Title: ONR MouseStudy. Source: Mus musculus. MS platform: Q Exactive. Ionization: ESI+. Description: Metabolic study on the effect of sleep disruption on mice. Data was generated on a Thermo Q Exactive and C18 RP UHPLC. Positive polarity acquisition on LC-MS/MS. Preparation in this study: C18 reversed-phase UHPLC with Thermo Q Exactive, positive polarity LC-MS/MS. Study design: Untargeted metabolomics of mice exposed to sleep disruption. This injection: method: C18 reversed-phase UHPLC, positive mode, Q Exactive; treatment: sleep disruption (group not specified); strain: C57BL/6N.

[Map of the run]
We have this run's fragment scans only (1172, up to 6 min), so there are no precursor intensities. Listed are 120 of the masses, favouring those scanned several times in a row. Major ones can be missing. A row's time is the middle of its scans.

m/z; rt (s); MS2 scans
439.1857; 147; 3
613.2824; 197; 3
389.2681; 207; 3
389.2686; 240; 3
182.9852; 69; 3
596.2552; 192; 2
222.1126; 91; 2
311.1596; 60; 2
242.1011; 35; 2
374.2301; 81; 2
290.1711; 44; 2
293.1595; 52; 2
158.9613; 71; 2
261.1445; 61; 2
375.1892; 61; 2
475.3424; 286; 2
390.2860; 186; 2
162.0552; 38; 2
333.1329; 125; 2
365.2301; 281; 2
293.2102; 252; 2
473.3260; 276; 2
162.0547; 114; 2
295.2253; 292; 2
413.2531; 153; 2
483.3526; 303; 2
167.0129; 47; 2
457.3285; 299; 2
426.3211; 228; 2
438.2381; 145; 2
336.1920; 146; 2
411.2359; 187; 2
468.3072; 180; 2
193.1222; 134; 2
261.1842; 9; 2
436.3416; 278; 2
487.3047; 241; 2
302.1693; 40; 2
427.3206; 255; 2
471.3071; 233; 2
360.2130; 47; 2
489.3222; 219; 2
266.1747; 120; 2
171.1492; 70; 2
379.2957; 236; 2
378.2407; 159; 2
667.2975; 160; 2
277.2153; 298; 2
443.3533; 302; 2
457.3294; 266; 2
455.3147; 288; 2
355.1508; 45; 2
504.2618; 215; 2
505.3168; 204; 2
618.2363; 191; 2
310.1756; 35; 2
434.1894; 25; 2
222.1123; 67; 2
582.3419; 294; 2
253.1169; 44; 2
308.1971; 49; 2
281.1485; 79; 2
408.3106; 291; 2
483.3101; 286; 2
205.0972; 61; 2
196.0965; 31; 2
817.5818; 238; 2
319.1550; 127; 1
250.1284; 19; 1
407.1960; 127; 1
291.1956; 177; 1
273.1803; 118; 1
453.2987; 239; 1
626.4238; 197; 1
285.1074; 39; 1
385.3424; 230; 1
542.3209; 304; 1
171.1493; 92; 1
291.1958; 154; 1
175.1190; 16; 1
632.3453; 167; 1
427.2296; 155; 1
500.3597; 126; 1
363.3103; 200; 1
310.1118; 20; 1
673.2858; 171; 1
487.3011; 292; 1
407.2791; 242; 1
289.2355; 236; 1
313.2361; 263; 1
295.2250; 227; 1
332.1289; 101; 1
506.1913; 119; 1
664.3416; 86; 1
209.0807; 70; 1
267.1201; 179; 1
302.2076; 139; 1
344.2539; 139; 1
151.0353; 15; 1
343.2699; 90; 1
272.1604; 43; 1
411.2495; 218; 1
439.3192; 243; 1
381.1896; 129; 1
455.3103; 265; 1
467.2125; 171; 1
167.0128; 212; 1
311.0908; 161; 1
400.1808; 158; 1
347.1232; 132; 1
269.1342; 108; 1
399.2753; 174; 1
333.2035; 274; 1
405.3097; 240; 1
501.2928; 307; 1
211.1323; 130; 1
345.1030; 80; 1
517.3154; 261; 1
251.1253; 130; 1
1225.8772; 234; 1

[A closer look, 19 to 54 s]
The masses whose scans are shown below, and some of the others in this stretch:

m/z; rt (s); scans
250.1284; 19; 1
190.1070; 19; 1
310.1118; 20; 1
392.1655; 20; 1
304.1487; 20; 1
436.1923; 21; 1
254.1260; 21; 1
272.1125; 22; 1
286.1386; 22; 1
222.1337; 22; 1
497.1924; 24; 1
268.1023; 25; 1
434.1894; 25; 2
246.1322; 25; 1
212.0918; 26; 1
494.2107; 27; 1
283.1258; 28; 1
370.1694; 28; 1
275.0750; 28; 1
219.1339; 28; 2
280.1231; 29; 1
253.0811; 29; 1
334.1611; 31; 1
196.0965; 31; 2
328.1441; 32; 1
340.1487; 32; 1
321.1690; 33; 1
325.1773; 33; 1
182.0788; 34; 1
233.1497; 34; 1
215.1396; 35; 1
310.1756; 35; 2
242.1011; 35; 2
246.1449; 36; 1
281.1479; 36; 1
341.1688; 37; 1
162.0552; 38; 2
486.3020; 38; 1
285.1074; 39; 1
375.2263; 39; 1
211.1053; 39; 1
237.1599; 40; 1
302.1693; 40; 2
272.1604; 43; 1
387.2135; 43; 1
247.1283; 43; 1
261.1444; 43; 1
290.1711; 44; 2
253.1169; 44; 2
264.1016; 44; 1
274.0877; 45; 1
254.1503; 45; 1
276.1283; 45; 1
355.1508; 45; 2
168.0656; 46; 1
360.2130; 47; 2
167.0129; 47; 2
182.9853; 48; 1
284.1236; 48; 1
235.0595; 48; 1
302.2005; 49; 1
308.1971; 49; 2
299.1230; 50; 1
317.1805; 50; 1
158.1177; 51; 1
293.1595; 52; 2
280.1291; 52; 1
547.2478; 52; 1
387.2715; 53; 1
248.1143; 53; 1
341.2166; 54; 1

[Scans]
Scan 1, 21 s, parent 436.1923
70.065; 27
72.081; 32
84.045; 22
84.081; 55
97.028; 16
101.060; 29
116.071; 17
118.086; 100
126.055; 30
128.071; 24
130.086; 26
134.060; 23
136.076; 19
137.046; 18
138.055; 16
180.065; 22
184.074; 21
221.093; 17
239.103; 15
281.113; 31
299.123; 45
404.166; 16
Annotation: Precursor loses CH4O to 404.166. Low-mass fragments fit 118.086 C5H12NO2+, 116.071 C5H10NO2+, 84.081 C5H10N+, 84.045 C4H6NO+, 72.081 C4H10N+, 70.065 C4H8N+. Often a marker: 84.081 (lysine or pipecolate immonium), 84.045 (glutamate or glutamine fragment), 70.065 (proline immonium); isomers are possible. Tentative formulas, best first: C17H30N3O10+, score 0.38. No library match.

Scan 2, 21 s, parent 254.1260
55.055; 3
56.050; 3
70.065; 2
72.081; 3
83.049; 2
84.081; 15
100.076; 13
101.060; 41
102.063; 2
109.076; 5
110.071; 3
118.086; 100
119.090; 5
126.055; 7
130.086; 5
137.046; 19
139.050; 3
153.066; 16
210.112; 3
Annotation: Low-mass fragments fit 118.086 C5H12NO2+, 84.081 C5H10N+. No formula scored well. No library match.

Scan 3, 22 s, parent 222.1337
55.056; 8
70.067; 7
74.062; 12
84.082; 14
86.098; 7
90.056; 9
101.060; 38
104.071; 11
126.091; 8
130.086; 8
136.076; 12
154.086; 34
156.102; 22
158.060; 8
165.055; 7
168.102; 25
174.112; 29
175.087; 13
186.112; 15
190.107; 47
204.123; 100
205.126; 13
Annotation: Tentative composition C9H20NO5+. Confidence 0.70.
Fragment ions: m/z 101.060 C5H9O2+; m/z 104.071 C4H10NO2+; m/z 126.091 C7H12NO+; m/z 130.086 C6H12NO2+ loss of C3H8O3; m/z 136.076 C8H10NO+; m/z 154.086 C8H12NO2+; m/z 156.102 C8H14NO2+; m/z 168.102 C9H14NO2+ loss of 3 H2O; m/z 174.112 C8H16NO3+ loss of CH4O2; m/z 186.112 C9H16NO3+ loss of 2 H2O; m/z 190.107 C8H16NO4+ loss of CH4O; m/z 204.123 C9H18NO4+ loss of H2O

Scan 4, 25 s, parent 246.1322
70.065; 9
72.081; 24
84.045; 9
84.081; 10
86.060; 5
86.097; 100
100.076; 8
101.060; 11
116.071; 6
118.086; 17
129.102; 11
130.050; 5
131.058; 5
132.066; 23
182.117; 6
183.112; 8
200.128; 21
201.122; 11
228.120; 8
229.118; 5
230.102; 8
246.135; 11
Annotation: Likely formula C11H19NO5 ([M+H]+, ion C11H20NO5+). Confidence 0.88. Likely class: Carboxylic acids and derivatives.
Fragment ions: m/z 70.065 C4H8N+; m/z 72.081 C4H10N+; m/z 84.045 C4H6NO+; m/z 84.081 C5H10N+; m/z 86.060 C4H8NO+; m/z 86.097 C5H12N+; m/z 100.076 C5H10NO+; m/z 101.060 C5H9O2+; m/z 116.071 C5H10NO2+; m/z 118.086 C5H12NO2+; m/z 130.050 C5H8NO3+; m/z 132.066 C5H10NO3+; m/z 182.117 C10H16NO2+ loss of CH2O2 + H2O; m/z 200.128 C10H18NO3+ loss of CH2O2; m/z 230.102 C10H16NO5+ loss of CH4; m/z 246.135 C11H20NO5+ precursor
Ranked candidates for C11H19NO5 [M+H]+: CC(C)CC(C(=O)O)N1CC(O)CC1C(=O)O: 0.11; other: 0.89

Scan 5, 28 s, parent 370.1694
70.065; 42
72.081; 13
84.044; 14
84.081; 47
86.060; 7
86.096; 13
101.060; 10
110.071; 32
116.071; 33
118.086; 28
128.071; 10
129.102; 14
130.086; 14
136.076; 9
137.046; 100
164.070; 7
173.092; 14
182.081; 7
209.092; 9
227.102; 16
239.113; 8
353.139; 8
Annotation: Low-mass fragments fit 118.086 C5H12NO2+, 116.071 C5H10NO2+, 86.096 C5H12N+, 86.060 C4H8NO+, 84.081 C5H10N+, 84.044 C4H6NO+, 72.081 C4H10N+, 70.065 C4H8N+. Often a marker: 84.081 (lysine or pipecolate immonium), 70.065 (proline immonium); isomers are possible. No formula scored well. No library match.

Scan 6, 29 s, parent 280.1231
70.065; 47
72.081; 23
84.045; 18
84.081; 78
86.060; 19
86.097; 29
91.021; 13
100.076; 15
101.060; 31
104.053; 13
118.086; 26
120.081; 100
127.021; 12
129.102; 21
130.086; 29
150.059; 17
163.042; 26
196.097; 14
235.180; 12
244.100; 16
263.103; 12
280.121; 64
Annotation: Low-mass fragments fit 118.086 C5H12NO2+, 86.097 C5H12N+, 86.060 C4H8NO+, 84.081 C5H10N+, 84.045 C4H6NO+, 72.081 C4H10N+, 70.065 C4H8N+. Often a marker: 86.097 (leucine or isoleucine immonium), 84.081 (lysine or pipecolate immonium), 84.045 (glutamate or glutamine fragment); isomers are possible. No formula scored well. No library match.

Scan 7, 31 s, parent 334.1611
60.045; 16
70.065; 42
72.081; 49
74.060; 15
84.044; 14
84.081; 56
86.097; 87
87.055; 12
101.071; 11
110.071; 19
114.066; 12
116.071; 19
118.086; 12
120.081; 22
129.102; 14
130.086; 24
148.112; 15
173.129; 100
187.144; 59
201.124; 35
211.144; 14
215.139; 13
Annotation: Likely formula C13H23N3O7 ([M+H]+, ion C13H24N3O7+). Confidence 0.96.
Fragment ions: m/z 60.045 C2H6NO+; m/z 70.065 C4H8N+; m/z 72.081 C4H10N+; m/z 74.060 C3H8NO+; m/z 84.044 C4H6NO+; m/z 84.081 C5H10N+; m/z 86.097 C5H12N+; m/z 87.055 C3H7N2O+; m/z 101.071 C4H9N2O+; m/z 110.071 C5H8N3+; m/z 114.066 C4H8N3O+; m/z 116.071 C5H10NO2+; m/z 118.086 C5H12NO2+; m/z 120.081 C8H10N+; m/z 129.102 C6H13N2O+; m/z 130.086 C6H12NO2+; m/z 148.112 C10H14N+; m/z 173.129 C8H17N2O2+; m/z 187.144 C9H19N2O2+; m/z 201.124 C9H17N2O3+; m/z 211.144 C11H19N2O2+; m/z 215.139 C10H19N2O3+

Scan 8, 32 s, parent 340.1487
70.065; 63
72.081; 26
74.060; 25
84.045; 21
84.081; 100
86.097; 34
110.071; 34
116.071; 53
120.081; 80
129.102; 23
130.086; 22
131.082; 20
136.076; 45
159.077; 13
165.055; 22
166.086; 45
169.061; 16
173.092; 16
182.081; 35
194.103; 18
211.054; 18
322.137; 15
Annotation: Likely formula C15H21N3O6 ([M+H]+, ion C15H22N3O6+). Confidence 0.94.
Fragment ions: m/z 70.065 C4H8N+; m/z 72.081 C4H10N+; m/z 74.060 C3H8NO+; m/z 84.045 C4H6NO+; m/z 84.081 C5H10N+; m/z 86.097 C5H12N+; m/z 110.071 C5H8N3+; m/z 116.071 C5H10NO2+; m/z 120.081 C8H10N+; m/z 129.102 C6H13N2O+; m/z 130.086 C6H12NO2+; m/z 131.082 C5H11N2O2+; m/z 136.076 C8H10NO+; m/z 159.077 C6H11N2O3+; m/z 165.055 C9H9O3+; m/z 166.086 C9H12NO2+; m/z 169.061 C7H9N2O3+; m/z 173.092 C7H13N2O3+; m/z 182.081 C9H12NO3+; m/z 194.103 C7H16NO5+

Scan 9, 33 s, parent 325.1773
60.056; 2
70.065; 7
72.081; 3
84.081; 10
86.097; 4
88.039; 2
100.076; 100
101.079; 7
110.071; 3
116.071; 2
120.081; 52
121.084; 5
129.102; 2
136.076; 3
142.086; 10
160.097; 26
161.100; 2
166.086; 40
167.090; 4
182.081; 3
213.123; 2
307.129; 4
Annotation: Tentative composition C16H25N2O5+. The call may need more than this one scan. Confidence 0.65.
Fragment ions: m/z 70.065 C4H8N+; m/z 84.081 C5H10N+; m/z 86.097 C5H12N+; m/z 100.076 C5H10NO+; m/z 120.081 C8H10N+; m/z 142.086 C7H12NO2+; m/z 160.097 C7H14NO3+; m/z 166.086 C9H12NO2+

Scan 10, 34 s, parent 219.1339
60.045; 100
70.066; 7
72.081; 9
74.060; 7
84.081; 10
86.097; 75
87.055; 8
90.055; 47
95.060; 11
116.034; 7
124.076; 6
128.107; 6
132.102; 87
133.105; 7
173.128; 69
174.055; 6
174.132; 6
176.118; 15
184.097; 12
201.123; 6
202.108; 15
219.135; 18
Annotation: C9H18N2O4, [M+H]+: Serylleucine or an isomer (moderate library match). CC(C)CC(NC(=O)C(N)CO)C(=O)O Ambiguous: Ser-Ile (CCC(C)C(NC(=O)C(N)CO)C(=O)O) fits too.
Fragment ions: m/z 60.045 C2H6NO+; m/z 70.066 C4H8N+; m/z 72.081 C4H10N+; m/z 86.097 C5H12N+; m/z 87.055 C3H7N2O+; m/z 90.055 C3H8NO2+; m/z 128.107 C7H14NO+ loss of C2H5NO3; m/z 132.102 C6H14NO2+ loss of C3H5NO2; m/z 173.128 C8H17N2O2+ loss of CH2O2; m/z 184.097 C9H14NO3+ loss of H2O + NH3; m/z 201.123 C9H17N2O3+ loss of H2O; m/z 202.108 C9H16NO4+ loss of NH3; m/z 219.135 C9H19N2O4+ precursor

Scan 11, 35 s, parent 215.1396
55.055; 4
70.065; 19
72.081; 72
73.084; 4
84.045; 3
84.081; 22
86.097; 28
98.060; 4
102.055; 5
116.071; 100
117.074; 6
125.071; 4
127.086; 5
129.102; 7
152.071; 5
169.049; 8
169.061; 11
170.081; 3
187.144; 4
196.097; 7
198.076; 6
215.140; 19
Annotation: Composition C10H19N2O3+; not identified further. May be an in-source fragment. Confidence 1.00.
Fragment ions: m/z 70.065 C4H8N+; m/z 72.081 C4H10N+; m/z 84.081 C5H10N+; m/z 86.097 C5H12N+; m/z 102.055 C4H8NO2+; m/z 116.071 C5H10NO2+ loss of C5H9NO; m/z 127.086 C6H11N2O+ loss of C4H8O2; m/z 129.102 C6H13N2O+ loss of C4H6O2; m/z 152.071 C8H10NO2+; m/z 187.144 C9H19N2O2+ loss of CO; m/z 215.140 C10H19N2O3+ precursor

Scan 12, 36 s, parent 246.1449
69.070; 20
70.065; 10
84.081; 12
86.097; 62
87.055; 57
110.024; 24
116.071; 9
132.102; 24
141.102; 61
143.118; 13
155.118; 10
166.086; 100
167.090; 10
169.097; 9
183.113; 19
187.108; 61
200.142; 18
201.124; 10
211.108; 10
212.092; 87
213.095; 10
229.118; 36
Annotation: Tentatively Asn-Leu, CC(C)CC(NC(=O)C(N)CC(N)=O)C(=O)O or a related isomer (C10H19N3O4, [M+H]+). Confidence 0.52. Likely class: Carboxylic acids and derivatives.
Fragment ions: m/z 69.070 C5H9+; m/z 70.065 C4H8N+; m/z 84.081 C5H10N+; m/z 86.097 C5H12N+; m/z 87.055 C3H7N2O+; m/z 110.024 C5H4NO2+; m/z 116.071 C5H10NO2+; m/z 132.102 C6H14NO2+; m/z 141.102 C7H13N2O+; m/z 143.118 C7H15N2O+; m/z 155.118 C8H15N2O+ loss of C2H5NO3; m/z 166.086 C9H12NO2+; m/z 169.097 C8H13N2O2+ loss of C2H7NO2; m/z 183.113 C9H15N2O2+ loss of CH5NO2; m/z 187.108 C8H15N2O3+ loss of C2H5NO; m/z 201.124 C9H17N2O3+ loss of CH3NO; m/z 211.108 C10H15N2O3+ loss of H2O + NH3; m/z 229.118 C10H17N2O4+ loss of NH3
Ranked candidates for C10H19N3O4 [M+H]+: Asn-Leu, CC(C)CC(NC(=O)C(N)CC(N)=O)C(=O)O: 0.40; Asparaginyl-Isoleucine, CCC(C)C(NC(=O)C(N)CC(N)=O)C(=O)O: 0.05; other: 0.55

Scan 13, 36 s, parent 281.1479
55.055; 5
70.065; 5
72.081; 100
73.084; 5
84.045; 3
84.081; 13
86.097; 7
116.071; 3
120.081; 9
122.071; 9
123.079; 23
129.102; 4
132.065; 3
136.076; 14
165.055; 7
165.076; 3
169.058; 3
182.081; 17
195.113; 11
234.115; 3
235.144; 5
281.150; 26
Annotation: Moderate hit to Val-Tyr, CC(C)C(N)C(=O)NC(Cc1ccc(O)cc1)C(=O)O; C14H20N2O4 as [M+H]+. The formula is firmer than the structure.
Fragment ions: m/z 55.055 C4H7+; m/z 72.081 C4H10N+; m/z 136.076 C8H10NO+; m/z 165.055 C9H9O3+; m/z 182.081 C9H12NO3+ loss of C5H9NO; m/z 235.144 C13H19N2O2+ loss of CH2O2; m/z 281.150 C14H21N2O4+ precursor

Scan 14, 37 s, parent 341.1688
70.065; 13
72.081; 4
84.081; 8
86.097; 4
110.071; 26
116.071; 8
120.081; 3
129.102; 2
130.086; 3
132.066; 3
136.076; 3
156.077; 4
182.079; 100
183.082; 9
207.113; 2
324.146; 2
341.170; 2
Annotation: Formula C16H24N2O6 ([M+H]+), rings plus double bonds: 6. No structure assigned.
Fragment ions: m/z 70.065 C4H8N+; m/z 84.081 C5H10N+; m/z 86.097 C5H12N+; m/z 116.071 C5H10NO2+; m/z 341.170 C16H25N2O6+ precursor

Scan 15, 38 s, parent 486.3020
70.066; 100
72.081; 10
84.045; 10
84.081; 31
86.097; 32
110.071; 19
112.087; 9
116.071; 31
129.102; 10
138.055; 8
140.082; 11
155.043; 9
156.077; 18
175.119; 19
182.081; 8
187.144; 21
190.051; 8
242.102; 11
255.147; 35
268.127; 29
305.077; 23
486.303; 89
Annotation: Likely formula C21H39N7O6 ([M+H]+, ion C21H40N7O6+). This scan alone may not settle the call. Confidence 0.89.
Fragment ions: m/z 70.066 C4H8N+; m/z 72.081 C4H10N+; m/z 84.045 C4H6NO+; m/z 84.081 C5H10N+; m/z 86.097 C5H12N+; m/z 110.071 C5H8N3+; m/z 112.087 C5H10N3+; m/z 116.071 C5H10NO2+; m/z 129.102 C6H13N2O+; m/z 138.055 C7H8NO2+; m/z 140.082 C6H10N3O+; m/z 156.077 C6H10N3O2+; m/z 175.119 C6H15N4O2+; m/z 182.081 C9H12NO3+; m/z 187.144 C9H19N2O2+; m/z 242.102 C11H16NO5+; m/z 268.127 C7H18N5O6+; m/z 486.303 C21H40N7O6+ precursor

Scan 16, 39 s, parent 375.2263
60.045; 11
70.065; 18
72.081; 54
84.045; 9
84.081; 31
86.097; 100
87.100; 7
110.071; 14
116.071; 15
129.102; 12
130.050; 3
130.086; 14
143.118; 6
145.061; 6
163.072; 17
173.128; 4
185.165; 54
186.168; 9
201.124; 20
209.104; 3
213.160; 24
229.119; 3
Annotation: Likely formula C16H30N4O6 ([M+H]+, ion C16H31N4O6+). Confidence 0.97.
Fragment ions: m/z 60.045 C2H6NO+; m/z 70.065 C4H8N+; m/z 72.081 C4H10N+; m/z 84.045 C4H6NO+; m/z 84.081 C5H10N+; m/z 86.097 C5H12N+; m/z 110.071 C5H8N3+; m/z 116.071 C5H10NO2+; m/z 129.102 C6H13N2O+; m/z 130.086 C6H12NO2+; m/z 143.118 C7H15N2O+; m/z 145.061 C5H9N2O3+; m/z 163.072 C5H11N2O4+; m/z 185.165 C10H21N2O+; m/z 201.124 C9H17N2O3+; m/z 213.160 C11H21N2O2+

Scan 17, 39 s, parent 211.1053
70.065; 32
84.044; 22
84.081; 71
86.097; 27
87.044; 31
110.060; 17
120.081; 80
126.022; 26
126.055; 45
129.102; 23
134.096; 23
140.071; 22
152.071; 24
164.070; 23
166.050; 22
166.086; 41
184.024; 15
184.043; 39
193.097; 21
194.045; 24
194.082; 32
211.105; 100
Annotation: Likely formula C8H16N2O3 ([M+Na]+, ion C8H16N2NaO3+). Confidence 0.93. Likely class: Carboxylic acids and derivatives. Another ion of the same compound would help confirm this.
Fragment ions: m/z 70.065 C4H8N+; m/z 84.044 C4H6NO+; m/z 84.081 C5H10N+; m/z 86.097 C5H12N+; m/z 87.044 C4H7O2+; m/z 110.060 C6H8NO+; m/z 120.081 C8H10N+; m/z 126.055 C6H8NO2+; m/z 129.102 C6H13N2O+ loss of C2H3NaO2; m/z 140.071 C7H10NO2+; m/z 152.071 C8H10NO2+; m/z 211.105 C8H16N2NaO3+ precursor

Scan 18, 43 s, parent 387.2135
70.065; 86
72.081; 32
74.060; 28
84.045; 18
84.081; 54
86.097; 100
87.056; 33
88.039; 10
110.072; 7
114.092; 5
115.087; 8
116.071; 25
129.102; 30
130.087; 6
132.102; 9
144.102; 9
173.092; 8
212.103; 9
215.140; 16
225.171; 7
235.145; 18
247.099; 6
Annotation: Low-mass fragments fit 132.102 C6H14NO2+, 130.087 C6H12NO2+, 116.071 C5H10NO2+, 115.087 C5H11N2O+, 114.092 C6H12NO+, 88.039 C3H6NO2+, 87.056 C3H7N2O+, 86.097 C5H12N+, 84.081 C5H10N+, 84.045 C4H6NO+, 74.060 C3H8NO+, 72.081 C4H10N+, 70.065 C4H8N+. Often a marker: 86.097 (leucine or isoleucine immonium), 84.081 (lysine or pipecolate immonium), 84.045 (glutamate or glutamine fragment); isomers are possible. Tentative formulas, best first: C18H31N2O7+, score 0.13. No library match.

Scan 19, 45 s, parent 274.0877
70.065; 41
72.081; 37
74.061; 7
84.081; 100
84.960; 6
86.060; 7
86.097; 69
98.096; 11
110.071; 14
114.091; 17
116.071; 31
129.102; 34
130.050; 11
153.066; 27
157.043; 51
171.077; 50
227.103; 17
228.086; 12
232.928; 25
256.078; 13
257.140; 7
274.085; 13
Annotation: Tentative composition C18H12NO2+. This scan alone may not settle the call.

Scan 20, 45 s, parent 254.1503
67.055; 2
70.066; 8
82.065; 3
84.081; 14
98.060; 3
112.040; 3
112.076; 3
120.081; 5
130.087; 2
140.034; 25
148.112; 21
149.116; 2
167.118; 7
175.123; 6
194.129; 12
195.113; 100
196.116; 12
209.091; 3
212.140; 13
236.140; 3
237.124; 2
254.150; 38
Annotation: Tentative composition C12H20N3O3+. Confidence 0.52.
Fragment ions: m/z 70.066 C4H8N+; m/z 84.081 C5H10N+; m/z 120.081 C8H10N+; m/z 140.034 C6H6NO3+; m/z 148.112 C10H14N+; m/z 167.118 C9H15N2O+ loss of C3H5NO2; m/z 175.123 C11H15N2+ loss of CH5NO3; m/z 194.129 C10H16N3O+ loss of C2H4O2; m/z 195.113 C10H15N2O2+ loss of C2H5NO; m/z 212.140 C10H18N3O2+ loss of C2H2O; m/z 254.150 C12H20N3O3+ precursor

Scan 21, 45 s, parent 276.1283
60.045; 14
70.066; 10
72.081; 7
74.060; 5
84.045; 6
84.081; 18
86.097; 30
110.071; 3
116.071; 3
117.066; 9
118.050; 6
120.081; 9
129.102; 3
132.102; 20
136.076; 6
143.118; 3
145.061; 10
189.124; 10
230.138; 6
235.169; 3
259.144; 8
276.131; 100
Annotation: Low-mass fragments fit 145.061 C5H9N2O3+, 117.066 C4H9N2O2+, 116.071 C5H10NO2+, 86.097 C5H12N+, 84.081 C5H10N+, 84.045 C4H6NO+, 74.060 C3H8NO+, 72.081 C4H10N+, 70.066 C4H8N+, 60.045 C2H6NO+. Often a marker: 86.097 (leucine or isoleucine immonium), 84.081 (lysine or pipecolate immonium), 84.045 (glutamate or glutamine fragment); isomers are possible. No formula scored well. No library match.

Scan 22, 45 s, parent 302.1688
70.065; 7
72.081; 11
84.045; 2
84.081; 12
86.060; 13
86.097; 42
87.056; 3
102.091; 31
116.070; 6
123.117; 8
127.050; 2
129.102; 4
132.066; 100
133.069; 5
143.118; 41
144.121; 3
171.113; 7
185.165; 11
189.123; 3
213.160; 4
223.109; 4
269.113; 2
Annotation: Low-mass fragments fit 132.066 C5H10NO3+, 123.117 C9H15+, 116.070 C5H10NO2+, 86.097 C5H12N+, 86.060 C4H8NO+, 84.081 C5H10N+, 72.081 C4H10N+, 70.065 C4H8N+. Often a marker: 86.097 (leucine or isoleucine immonium); isomers are possible. No formula scored well. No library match.

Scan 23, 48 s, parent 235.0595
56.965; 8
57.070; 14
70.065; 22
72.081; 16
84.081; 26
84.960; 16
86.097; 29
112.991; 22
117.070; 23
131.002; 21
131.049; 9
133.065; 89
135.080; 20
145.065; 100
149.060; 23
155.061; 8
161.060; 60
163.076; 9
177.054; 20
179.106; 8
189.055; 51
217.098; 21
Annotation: Formula C12H10O5 ([M+H]+), rings plus double bonds: 8. No structure assigned.
Fragment ions: m/z 117.070 C9H9+; m/z 131.049 C9H7O+; m/z 133.065 C9H9O+; m/z 135.080 C9H11O+ loss of C3O4; m/z 145.065 C10H9O+ loss of C2H2O4; m/z 149.060 C9H9O2+ loss of C3H2O3; m/z 161.060 C10H9O2+ loss of C2H2O3; m/z 163.076 C10H11O2+ loss of C2O3; m/z 177.054 C10H9O3+ loss of C2H2O2; m/z 189.055 C11H9O3+ loss of CH2O2

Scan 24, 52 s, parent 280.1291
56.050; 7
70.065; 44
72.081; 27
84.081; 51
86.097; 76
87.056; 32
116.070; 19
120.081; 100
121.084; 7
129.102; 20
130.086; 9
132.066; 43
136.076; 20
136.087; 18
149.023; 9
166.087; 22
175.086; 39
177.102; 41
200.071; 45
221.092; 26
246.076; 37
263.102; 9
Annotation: C13H17N3O4, [M+H]+: asparaginyl-phenylalanine or an isomer (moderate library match). NC(=O)CC(N)C(=O)NC(Cc1ccccc1)C(=O)O.
Fragment ions: m/z 70.065 C4H8N+; m/z 72.081 C4H10N+; m/z 84.081 C5H10N+; m/z 86.097 C5H12N+; m/z 87.056 C3H7N2O+; m/z 120.081 C8H10N+; m/z 130.086 C6H12NO2+; m/z 136.087 C7H10N3+; m/z 149.023 C8H5O3+; m/z 166.087 C9H12NO2+; m/z 175.086 C10H11N2O+; m/z 177.102 C10H13N2O+; m/z 200.071 C12H10NO2+; m/z 221.092 C11H13N2O3+ loss of C2H5NO; m/z 263.102 C13H15N2O4+ loss of NH3

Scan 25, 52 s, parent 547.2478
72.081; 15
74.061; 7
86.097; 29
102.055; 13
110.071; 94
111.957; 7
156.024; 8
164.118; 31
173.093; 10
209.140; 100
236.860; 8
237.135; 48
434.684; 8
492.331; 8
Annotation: Likely formula C25H34N6O8 ([M+H]+, ion C25H35N6O8+). Confidence 0.95.
Fragment ions: m/z 72.081 C4H10N+; m/z 74.061 C3H8NO+; m/z 86.097 C5H12N+; m/z 102.055 C4H8NO2+; m/z 110.071 C5H8N3+; m/z 164.118 C9H14N3+; m/z 173.093 C7H13N2O3+
Ranked candidates for C25H34N6O8 [M+H]+: CC(C)C(NC(=O)C(N)Cc1cnc[nH]1)C(=O)NC(CCC(=O)O)C(=O)NC(Cc1ccc(O)cc1)C(=O)O (in silico): 0.22; other: 0.78

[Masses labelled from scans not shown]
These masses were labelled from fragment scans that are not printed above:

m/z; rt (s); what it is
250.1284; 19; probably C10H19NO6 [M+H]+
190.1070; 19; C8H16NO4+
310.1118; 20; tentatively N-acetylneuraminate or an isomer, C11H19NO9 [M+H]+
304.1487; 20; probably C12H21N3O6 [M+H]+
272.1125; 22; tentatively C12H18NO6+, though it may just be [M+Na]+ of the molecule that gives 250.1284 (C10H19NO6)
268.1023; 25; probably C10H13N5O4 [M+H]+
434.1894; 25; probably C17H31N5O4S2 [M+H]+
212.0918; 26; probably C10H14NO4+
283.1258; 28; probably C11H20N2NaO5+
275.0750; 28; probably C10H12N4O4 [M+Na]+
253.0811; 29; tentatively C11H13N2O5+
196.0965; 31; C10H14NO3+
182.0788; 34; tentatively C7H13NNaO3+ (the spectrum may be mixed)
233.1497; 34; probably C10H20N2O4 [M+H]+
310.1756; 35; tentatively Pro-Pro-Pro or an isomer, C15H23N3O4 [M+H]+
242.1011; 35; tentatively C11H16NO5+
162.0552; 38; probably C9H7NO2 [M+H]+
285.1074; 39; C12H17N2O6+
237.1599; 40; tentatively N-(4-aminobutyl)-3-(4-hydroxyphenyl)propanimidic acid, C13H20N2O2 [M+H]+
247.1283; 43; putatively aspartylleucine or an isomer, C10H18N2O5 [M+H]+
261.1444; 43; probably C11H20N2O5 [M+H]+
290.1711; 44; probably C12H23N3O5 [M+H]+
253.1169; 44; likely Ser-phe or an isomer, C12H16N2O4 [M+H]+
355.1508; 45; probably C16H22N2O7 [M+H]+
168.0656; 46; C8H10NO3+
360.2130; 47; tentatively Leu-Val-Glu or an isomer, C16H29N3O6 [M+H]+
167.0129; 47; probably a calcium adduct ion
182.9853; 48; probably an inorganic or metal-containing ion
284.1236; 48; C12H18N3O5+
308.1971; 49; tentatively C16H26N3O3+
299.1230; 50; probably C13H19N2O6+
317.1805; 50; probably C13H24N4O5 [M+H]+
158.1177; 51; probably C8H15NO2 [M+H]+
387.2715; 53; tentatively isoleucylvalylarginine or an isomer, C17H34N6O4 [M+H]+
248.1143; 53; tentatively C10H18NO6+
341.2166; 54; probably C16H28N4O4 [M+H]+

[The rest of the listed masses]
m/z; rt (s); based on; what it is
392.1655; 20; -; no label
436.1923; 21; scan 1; no label
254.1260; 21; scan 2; no label
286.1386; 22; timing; probably [M+H-H2O]+ of the molecule that gives 304.1487 (C12H21N3O6)
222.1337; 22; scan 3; tentatively C9H20NO5+
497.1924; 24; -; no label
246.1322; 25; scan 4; probably C11H19NO5 [M+H]+
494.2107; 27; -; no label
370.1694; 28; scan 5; no label
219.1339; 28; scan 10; tentatively Serylleucine or an isomer, C9H18N2O4 [M+H]+
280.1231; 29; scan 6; no label
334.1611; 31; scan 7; probably C13H23N3O7 [M+H]+
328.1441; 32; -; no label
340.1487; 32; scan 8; probably C15H21N3O6 [M+H]+
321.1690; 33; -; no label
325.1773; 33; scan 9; tentatively C16H25N2O5+
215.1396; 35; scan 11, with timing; probably [M+H-H2O]+ of the molecule that gives 233.1497 (C10H20N2O4)
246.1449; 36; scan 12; tentatively Asn-Leu or an isomer, C10H19N3O4 [M+H]+
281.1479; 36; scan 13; tentatively Val-Tyr or an isomer, C14H20N2O4 [M+H]+
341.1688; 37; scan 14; probably C16H24N2O6 [M+H]+
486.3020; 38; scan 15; probably C21H39N7O6 [M+H]+
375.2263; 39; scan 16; probably C16H30N4O6 [M+H]+
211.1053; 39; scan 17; probably C8H16N2O3 [M+Na]+
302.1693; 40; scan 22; no label
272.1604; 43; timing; probably [M+H-H2O]+ of the molecule that gives 290.1711 (C12H23N3O5)
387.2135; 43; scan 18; no label
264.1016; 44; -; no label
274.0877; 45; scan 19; tentatively C18H12NO2+
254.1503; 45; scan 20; tentatively C12H20N3O3+
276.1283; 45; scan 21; no label
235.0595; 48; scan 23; probably C12H10O5 [M+H]+
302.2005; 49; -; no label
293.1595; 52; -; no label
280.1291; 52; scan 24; tentatively asparaginyl-phenylalanine or an isomer, C13H17N3O4 [M+H]+
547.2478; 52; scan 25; probably C25H34N6O8 [M+H]+

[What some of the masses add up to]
- At 20 s, 2 masses probably come from one molecule, C12H21N3O6: 304.1487 [M+H]+ and 286.1386 [M+H-H2O]+.
- At 34 s, 2 masses probably come from one molecule, C10H20N2O4: 233.1497 [M+H]+ and 215.1396 [M+H-H2O]+.
- At 44 s, 2 masses probably come from one molecule, C12H23N3O5: 290.1711 [M+H]+ and 272.1604 [M+H-H2O]+.